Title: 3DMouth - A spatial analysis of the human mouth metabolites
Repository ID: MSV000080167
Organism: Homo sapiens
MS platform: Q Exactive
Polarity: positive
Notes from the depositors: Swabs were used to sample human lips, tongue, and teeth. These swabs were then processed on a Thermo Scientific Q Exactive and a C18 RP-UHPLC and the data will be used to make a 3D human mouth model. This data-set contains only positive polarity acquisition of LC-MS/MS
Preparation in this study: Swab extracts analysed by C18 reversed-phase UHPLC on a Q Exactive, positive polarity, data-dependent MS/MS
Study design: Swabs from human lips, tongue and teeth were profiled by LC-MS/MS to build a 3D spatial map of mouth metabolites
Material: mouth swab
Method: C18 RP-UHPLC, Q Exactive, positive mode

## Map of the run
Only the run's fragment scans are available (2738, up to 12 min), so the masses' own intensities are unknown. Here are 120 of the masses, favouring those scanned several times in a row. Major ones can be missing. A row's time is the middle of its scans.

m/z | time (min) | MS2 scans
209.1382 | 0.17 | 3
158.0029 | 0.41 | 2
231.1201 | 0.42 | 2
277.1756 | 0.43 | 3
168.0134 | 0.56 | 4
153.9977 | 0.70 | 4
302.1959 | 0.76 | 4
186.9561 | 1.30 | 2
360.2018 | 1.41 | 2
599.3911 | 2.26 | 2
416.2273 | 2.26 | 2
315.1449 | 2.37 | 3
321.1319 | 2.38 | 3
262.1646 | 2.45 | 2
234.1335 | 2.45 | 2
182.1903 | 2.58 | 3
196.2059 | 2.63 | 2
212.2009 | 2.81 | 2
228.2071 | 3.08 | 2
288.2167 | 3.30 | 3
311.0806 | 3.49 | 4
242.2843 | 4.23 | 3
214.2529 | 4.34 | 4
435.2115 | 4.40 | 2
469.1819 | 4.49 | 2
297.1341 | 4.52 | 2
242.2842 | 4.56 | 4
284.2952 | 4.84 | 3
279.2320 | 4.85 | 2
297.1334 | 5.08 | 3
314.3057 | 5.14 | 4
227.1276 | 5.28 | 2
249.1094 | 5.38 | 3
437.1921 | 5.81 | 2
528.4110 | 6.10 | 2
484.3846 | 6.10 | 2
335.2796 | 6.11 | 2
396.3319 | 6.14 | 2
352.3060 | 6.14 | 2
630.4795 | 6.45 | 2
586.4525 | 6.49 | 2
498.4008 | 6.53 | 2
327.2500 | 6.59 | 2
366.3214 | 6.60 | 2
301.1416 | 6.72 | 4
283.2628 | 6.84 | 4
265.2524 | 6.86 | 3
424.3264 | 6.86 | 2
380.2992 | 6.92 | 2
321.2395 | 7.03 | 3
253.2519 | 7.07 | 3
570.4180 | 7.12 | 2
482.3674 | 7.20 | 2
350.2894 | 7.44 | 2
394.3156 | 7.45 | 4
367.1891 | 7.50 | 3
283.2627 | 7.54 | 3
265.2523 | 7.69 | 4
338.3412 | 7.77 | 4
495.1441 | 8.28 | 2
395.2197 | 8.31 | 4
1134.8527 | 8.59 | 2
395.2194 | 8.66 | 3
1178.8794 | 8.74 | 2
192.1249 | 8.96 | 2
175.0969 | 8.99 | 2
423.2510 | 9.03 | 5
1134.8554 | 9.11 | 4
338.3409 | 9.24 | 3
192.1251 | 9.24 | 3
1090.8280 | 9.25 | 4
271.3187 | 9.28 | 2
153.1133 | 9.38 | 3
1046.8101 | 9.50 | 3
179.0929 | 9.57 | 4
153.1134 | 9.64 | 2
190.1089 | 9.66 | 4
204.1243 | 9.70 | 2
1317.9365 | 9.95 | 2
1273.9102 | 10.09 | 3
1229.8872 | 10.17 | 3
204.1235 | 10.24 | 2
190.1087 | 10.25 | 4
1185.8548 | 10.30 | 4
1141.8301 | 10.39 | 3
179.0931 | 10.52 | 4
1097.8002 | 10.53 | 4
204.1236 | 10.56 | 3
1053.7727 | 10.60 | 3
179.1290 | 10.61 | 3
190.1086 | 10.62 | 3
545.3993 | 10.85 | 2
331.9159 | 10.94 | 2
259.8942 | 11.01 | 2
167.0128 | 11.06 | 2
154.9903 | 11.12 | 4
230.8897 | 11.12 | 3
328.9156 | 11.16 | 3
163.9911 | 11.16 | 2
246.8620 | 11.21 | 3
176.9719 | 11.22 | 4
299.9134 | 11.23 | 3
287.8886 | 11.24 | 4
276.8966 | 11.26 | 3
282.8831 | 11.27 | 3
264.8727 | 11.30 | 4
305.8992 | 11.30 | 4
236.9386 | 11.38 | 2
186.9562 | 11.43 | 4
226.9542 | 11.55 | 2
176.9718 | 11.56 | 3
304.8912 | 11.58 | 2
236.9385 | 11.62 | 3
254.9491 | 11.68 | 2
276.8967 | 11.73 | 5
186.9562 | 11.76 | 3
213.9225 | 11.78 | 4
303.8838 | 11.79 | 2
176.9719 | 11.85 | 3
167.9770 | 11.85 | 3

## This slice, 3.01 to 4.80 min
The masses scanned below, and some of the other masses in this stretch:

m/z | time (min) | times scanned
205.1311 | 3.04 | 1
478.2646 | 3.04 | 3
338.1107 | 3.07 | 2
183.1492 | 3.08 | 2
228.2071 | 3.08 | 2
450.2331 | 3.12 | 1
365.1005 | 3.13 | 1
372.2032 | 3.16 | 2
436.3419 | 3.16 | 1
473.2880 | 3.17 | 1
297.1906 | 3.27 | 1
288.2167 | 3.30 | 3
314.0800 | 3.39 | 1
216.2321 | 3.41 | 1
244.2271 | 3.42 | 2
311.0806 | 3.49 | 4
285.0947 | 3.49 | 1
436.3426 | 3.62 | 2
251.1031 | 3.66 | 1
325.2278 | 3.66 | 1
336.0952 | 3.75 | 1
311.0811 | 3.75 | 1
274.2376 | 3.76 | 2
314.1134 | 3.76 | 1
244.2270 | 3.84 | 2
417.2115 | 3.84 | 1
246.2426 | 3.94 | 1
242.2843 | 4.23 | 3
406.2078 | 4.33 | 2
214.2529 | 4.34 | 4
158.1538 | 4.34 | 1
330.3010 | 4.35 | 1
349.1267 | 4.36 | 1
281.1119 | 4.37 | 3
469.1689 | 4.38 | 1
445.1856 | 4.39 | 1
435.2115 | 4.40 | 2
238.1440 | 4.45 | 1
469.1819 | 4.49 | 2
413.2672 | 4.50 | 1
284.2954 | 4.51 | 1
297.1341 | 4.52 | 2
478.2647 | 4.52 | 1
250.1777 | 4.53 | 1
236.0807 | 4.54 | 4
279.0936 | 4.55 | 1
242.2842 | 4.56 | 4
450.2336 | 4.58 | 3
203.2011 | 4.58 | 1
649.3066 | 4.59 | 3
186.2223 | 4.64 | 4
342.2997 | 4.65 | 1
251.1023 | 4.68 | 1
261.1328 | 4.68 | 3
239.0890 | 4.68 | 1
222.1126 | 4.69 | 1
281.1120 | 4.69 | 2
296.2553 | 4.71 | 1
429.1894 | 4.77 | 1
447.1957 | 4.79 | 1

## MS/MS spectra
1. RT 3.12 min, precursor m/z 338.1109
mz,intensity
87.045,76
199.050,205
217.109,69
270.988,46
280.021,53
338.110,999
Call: Low-mass fragments fit 87.045 C4H7O2+. No formula scored well. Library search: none.

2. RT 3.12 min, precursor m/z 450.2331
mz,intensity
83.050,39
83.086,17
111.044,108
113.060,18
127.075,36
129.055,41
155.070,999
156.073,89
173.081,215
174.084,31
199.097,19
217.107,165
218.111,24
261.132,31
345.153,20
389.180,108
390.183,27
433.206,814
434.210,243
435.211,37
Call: Ion formula probably C20H36NO10+. This scan alone may not settle the call.

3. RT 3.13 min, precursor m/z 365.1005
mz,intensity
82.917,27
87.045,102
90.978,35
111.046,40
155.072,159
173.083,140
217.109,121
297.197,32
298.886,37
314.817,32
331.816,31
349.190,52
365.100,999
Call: Ion formula probably C19H18NaO6+. This scan alone may not settle the call.

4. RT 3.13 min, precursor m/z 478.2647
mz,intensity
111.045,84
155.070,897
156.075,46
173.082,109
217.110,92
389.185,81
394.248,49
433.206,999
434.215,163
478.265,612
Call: Neutral losses: C2H7N to 433.206. Low-mass fragments fit 173.082 C8H13O4+, 111.045 C6H7O2+. No formula scored well. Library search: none.

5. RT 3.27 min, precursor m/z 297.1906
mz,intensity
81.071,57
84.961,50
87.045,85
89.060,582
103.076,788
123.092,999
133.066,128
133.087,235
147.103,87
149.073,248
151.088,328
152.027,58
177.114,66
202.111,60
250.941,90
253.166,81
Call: Ion formula probably C13H29O7+.
Peak formulas, by exact mass:
81.071 C6H9+
87.045 C4H7O2+
89.060 C4H9O2+
103.076 C5H11O2+
133.066 C9H9O+
133.087 C6H13O3+
147.103 C7H15O3+
177.114 C8H17O4+
253.166 C11H25O6+ (loss of C2H4O)

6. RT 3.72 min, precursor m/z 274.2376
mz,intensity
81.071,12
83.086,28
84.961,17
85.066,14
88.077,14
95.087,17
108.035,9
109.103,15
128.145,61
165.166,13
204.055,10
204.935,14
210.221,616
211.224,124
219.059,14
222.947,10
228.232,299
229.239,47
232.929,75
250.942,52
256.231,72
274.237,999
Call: Neutral losses: CH2O2 to 228.232, CH2O2 + H2O to 210.221. No formula scored well. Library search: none.

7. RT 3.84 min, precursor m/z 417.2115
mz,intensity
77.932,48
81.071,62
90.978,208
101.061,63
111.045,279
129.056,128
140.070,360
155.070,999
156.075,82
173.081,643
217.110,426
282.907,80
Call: Ion formula probably C20H33O9+. This scan alone may not settle the call.
Peak formulas, by exact mass:
81.071 C6H9+
101.061 C5H9O2+
111.045 C6H7O2+
129.056 C6H9O3+
173.081 C8H13O4+

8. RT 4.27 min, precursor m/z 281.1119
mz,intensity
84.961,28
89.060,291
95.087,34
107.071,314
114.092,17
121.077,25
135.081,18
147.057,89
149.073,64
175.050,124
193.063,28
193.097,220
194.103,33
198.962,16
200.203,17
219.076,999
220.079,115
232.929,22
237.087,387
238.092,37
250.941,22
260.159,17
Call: Low-mass fragments fit 107.071 C4H11O3+, 89.060 C4H9O2+. Commonly read as 89.060 (polyethylene glycol unit), though other structures fit. No formula scored well. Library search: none.

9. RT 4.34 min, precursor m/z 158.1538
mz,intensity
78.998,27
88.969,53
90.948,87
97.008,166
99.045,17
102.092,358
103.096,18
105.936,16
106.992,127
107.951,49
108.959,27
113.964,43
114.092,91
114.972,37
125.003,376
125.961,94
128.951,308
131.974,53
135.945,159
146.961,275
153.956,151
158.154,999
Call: Ion formula probably C9H20NO+.

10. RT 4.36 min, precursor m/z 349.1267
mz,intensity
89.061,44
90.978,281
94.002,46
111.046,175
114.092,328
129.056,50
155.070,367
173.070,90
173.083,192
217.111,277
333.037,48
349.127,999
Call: Low-mass fragments fit 173.083 C9H9N4+, 114.092 C6H12NO+. No formula scored well. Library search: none.

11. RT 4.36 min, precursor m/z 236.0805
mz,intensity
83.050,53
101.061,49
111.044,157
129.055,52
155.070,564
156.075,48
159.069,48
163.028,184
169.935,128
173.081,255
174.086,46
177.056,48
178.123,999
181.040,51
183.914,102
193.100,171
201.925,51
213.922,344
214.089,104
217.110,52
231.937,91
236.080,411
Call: Low-mass fragments fit 129.055 C6H9O3+, 111.044 C6H7O2+. No formula scored well. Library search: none.

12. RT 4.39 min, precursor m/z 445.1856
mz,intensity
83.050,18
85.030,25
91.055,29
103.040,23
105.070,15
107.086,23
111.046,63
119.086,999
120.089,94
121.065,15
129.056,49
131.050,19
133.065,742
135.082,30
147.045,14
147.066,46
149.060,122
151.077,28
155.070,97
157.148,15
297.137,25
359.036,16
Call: Ion C24H29O8+, likely [M+H]+ of C24H28O8; structure open.
Peak formulas, by exact mass:
119.086 C9H11+
129.056 C6H9O3+
133.065 C9H9O+
147.066 C6H11O4+
149.060 C9H9O2+

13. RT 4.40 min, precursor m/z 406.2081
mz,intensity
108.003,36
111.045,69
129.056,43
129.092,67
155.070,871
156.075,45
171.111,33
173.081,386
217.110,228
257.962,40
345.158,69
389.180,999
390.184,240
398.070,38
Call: Composition C18H32NO9+; not identified further. This scan alone may not settle the call.

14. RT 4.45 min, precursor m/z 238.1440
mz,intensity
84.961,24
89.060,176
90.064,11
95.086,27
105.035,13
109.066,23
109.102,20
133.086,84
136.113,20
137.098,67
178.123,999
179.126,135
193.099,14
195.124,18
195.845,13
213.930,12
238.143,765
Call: Neutral losses: C2H4O2 to 178.123. Low-mass fragments fit 89.060 C4H9O2+. Commonly read as 89.060 (polyethylene glycol unit), though other structures fit. No formula scored well. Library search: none.

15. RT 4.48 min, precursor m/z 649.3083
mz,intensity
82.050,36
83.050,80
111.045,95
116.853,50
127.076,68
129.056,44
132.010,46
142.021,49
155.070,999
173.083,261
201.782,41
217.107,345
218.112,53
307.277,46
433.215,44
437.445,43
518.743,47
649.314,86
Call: Low-mass fragments fit 127.076 C7H11O2+, 111.045 C6H7O2+, 83.050 C5H7O+. No formula scored well. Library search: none.

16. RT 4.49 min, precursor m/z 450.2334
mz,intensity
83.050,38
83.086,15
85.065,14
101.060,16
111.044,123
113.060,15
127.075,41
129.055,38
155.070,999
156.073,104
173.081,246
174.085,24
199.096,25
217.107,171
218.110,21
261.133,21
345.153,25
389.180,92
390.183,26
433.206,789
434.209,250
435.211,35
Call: Tentatively Lactone G (AA-DEG), O=C1CCCCC(=O)OCCOCCO1 (C10H16O5, [2M+NH4]+). This ion alone may not settle the call.
Peak formulas, by exact mass:
111.044 C6H7O2+
127.075 C7H11O2+
173.081 C8H13O4+

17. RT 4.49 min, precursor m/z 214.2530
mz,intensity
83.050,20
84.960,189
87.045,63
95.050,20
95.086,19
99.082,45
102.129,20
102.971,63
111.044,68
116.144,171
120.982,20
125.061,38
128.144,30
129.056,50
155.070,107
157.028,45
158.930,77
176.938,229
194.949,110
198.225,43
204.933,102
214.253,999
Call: Ion formula probably C14H32N+. This scan alone may not settle the call.

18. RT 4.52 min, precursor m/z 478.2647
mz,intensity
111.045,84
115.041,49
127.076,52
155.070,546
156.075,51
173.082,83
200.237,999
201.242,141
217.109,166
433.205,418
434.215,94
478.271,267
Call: Composition C22H40NO10+; not identified further. This scan alone may not settle the call.

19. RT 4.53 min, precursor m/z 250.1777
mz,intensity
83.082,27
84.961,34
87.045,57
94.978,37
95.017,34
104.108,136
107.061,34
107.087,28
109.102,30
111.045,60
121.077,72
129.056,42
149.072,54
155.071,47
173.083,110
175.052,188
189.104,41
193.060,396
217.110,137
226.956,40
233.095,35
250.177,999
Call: Low-mass fragments fit 109.102 C8H13+. No formula scored well. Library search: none.

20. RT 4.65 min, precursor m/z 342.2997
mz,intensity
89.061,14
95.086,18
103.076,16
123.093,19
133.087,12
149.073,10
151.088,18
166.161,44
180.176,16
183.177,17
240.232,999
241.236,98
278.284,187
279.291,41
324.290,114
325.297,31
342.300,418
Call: Neutral losses: H2O to 324.290, CH2O2 + H2O to 278.284. No formula scored well. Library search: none.

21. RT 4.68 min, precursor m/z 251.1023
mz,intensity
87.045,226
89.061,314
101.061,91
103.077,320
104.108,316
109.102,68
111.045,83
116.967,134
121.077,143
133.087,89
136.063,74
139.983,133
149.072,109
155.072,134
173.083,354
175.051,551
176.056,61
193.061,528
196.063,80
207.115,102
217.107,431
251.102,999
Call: Low-mass fragments fit 133.087 C6H13O3+, 111.045 C6H7O2+, 109.102 C8H13+, 101.061 C5H9O2+. Commonly read as 133.087 (polyethylene glycol unit), though other structures fit. No formula scored well. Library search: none.

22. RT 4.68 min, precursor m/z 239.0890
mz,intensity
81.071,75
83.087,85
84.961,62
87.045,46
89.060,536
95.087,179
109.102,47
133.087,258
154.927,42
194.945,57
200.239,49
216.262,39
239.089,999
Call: Low-mass fragments fit 109.102 C8H13+, 89.060 C4H9O2+, 81.071 C6H9+. Commonly read as 89.060 (polyethylene glycol unit), though other structures fit. No formula scored well. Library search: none.

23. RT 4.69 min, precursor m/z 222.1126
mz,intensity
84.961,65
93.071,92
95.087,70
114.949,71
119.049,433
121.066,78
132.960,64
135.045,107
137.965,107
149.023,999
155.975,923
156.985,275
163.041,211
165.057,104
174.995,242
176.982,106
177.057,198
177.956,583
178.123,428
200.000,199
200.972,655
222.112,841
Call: Composition C12H16NO3+; not identified further. This scan alone may not settle the call. Much of the strong signal is not assigned to this ion.

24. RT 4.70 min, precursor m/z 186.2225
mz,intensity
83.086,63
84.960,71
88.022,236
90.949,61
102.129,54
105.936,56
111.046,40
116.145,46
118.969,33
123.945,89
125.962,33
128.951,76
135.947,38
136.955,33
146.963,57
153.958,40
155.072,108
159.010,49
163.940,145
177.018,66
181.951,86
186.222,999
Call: Ion formula probably C12H28N+. May be an in-source fragment.

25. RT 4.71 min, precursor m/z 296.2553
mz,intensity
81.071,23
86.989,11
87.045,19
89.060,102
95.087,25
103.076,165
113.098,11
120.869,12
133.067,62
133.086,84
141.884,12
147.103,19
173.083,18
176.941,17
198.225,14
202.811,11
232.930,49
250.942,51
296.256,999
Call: Low-mass fragments fit 103.076 C5H11O2+, 89.060 C4H9O2+, 87.045 C4H7O2+. Commonly read as 89.060 (polyethylene glycol unit), though other structures fit. No formula scored well. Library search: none.

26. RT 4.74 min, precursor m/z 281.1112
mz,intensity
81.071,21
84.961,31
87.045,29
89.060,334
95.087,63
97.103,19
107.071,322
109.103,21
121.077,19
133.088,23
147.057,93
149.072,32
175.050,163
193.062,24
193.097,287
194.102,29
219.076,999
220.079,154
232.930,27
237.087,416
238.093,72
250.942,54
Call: Low-mass fragments fit 107.071 C4H11O3+, 95.087 C7H11+, 89.060 C4H9O2+. Commonly read as 89.060 (polyethylene glycol unit), though other structures fit. No formula scored well. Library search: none.

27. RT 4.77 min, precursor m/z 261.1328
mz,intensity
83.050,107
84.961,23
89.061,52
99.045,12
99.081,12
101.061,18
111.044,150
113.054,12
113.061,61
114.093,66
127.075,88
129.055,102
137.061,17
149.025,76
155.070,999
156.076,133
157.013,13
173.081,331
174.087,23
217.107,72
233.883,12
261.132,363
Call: Likely magnesium adduct ion: MgC12H19N3O2+.

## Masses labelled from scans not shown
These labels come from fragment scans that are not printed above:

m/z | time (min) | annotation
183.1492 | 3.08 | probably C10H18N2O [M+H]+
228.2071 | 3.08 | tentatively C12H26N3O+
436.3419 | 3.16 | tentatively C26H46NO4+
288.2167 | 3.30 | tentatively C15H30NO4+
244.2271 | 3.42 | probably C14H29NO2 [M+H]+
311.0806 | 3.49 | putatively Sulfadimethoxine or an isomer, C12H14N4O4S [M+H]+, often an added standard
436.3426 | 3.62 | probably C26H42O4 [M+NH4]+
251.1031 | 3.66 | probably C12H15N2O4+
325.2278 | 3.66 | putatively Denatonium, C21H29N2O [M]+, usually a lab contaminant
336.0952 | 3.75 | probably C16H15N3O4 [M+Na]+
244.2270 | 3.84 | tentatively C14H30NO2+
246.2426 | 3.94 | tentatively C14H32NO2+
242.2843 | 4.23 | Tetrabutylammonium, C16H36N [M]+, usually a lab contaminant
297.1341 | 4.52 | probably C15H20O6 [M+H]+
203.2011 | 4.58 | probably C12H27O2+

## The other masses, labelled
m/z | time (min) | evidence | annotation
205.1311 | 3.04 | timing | probably [M+Na]+ of the molecule that gives 183.1492 (C10H18N2O)
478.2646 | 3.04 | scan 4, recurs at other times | not assigned (perhaps background, or a peak's tail)
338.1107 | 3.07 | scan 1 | not assigned
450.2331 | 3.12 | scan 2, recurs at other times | tentatively C20H36NO10+ (perhaps background, or a peak's tail)
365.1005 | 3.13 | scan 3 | tentatively C19H18NaO6+
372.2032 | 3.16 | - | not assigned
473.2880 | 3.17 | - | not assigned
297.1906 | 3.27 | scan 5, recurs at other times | tentatively C13H29O7+ (perhaps background, or a peak's tail)
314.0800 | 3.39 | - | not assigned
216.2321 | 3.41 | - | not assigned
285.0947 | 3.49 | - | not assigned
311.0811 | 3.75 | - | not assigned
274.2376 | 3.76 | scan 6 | not assigned
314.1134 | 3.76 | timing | probably [M+H]+ of the molecule that gives 336.0952 (C16H15N3O4)
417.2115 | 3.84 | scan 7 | tentatively C20H33O9+
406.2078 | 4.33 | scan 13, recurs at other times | probably C18H32NO9+ (perhaps background, or a peak's tail)
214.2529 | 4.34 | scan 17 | tentatively C14H32N+
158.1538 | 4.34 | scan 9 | tentatively C9H20NO+
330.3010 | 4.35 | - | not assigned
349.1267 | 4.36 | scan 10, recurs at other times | not assigned (perhaps background, or a peak's tail)
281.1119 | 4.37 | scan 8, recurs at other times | not assigned (perhaps background, or a peak's tail)
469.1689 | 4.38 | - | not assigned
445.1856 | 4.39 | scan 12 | probably C24H28O8 [M+H]+
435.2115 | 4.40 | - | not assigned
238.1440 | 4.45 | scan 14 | not assigned
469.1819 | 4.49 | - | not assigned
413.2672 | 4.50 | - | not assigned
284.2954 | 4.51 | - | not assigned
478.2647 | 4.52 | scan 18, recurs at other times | probably C22H40NO10+ (perhaps background, or a peak's tail)
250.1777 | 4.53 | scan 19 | not assigned
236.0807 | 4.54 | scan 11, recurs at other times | not assigned (perhaps background, or a peak's tail)
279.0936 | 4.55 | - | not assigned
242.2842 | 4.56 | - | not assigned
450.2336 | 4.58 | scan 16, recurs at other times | tentatively Lactone G (AA-DEG), C10H16O5 [2M+NH4]+, usually a lab contaminant (perhaps background, or a peak's tail)
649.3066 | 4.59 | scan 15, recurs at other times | not assigned (perhaps background, or a peak's tail)
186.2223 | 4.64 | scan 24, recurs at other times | tentatively C12H28N+ (perhaps background, or a peak's tail)
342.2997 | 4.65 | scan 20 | not assigned
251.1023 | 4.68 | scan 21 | not assigned
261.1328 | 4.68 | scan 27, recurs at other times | probably a magnesium adduct ion (perhaps background, or a peak's tail)
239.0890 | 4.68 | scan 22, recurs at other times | not assigned (perhaps background, or a peak's tail)
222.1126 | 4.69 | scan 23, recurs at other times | probably C12H16NO3+ (the spectrum may be mixed) (perhaps background, or a peak's tail)
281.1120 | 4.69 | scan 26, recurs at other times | not assigned (perhaps background, or a peak's tail)
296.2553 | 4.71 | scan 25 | not assigned
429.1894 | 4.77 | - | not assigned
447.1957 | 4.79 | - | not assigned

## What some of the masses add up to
- At 3.08 min, 2 masses probably come from one molecule, C10H18N2O: 183.1492 [M+H]+ and 205.1311 [M+Na]+.
- At 3.75 min, 2 masses probably come from one molecule, C16H15N3O4: 336.0952 [M+Na]+ and 314.1134 [M+H]+.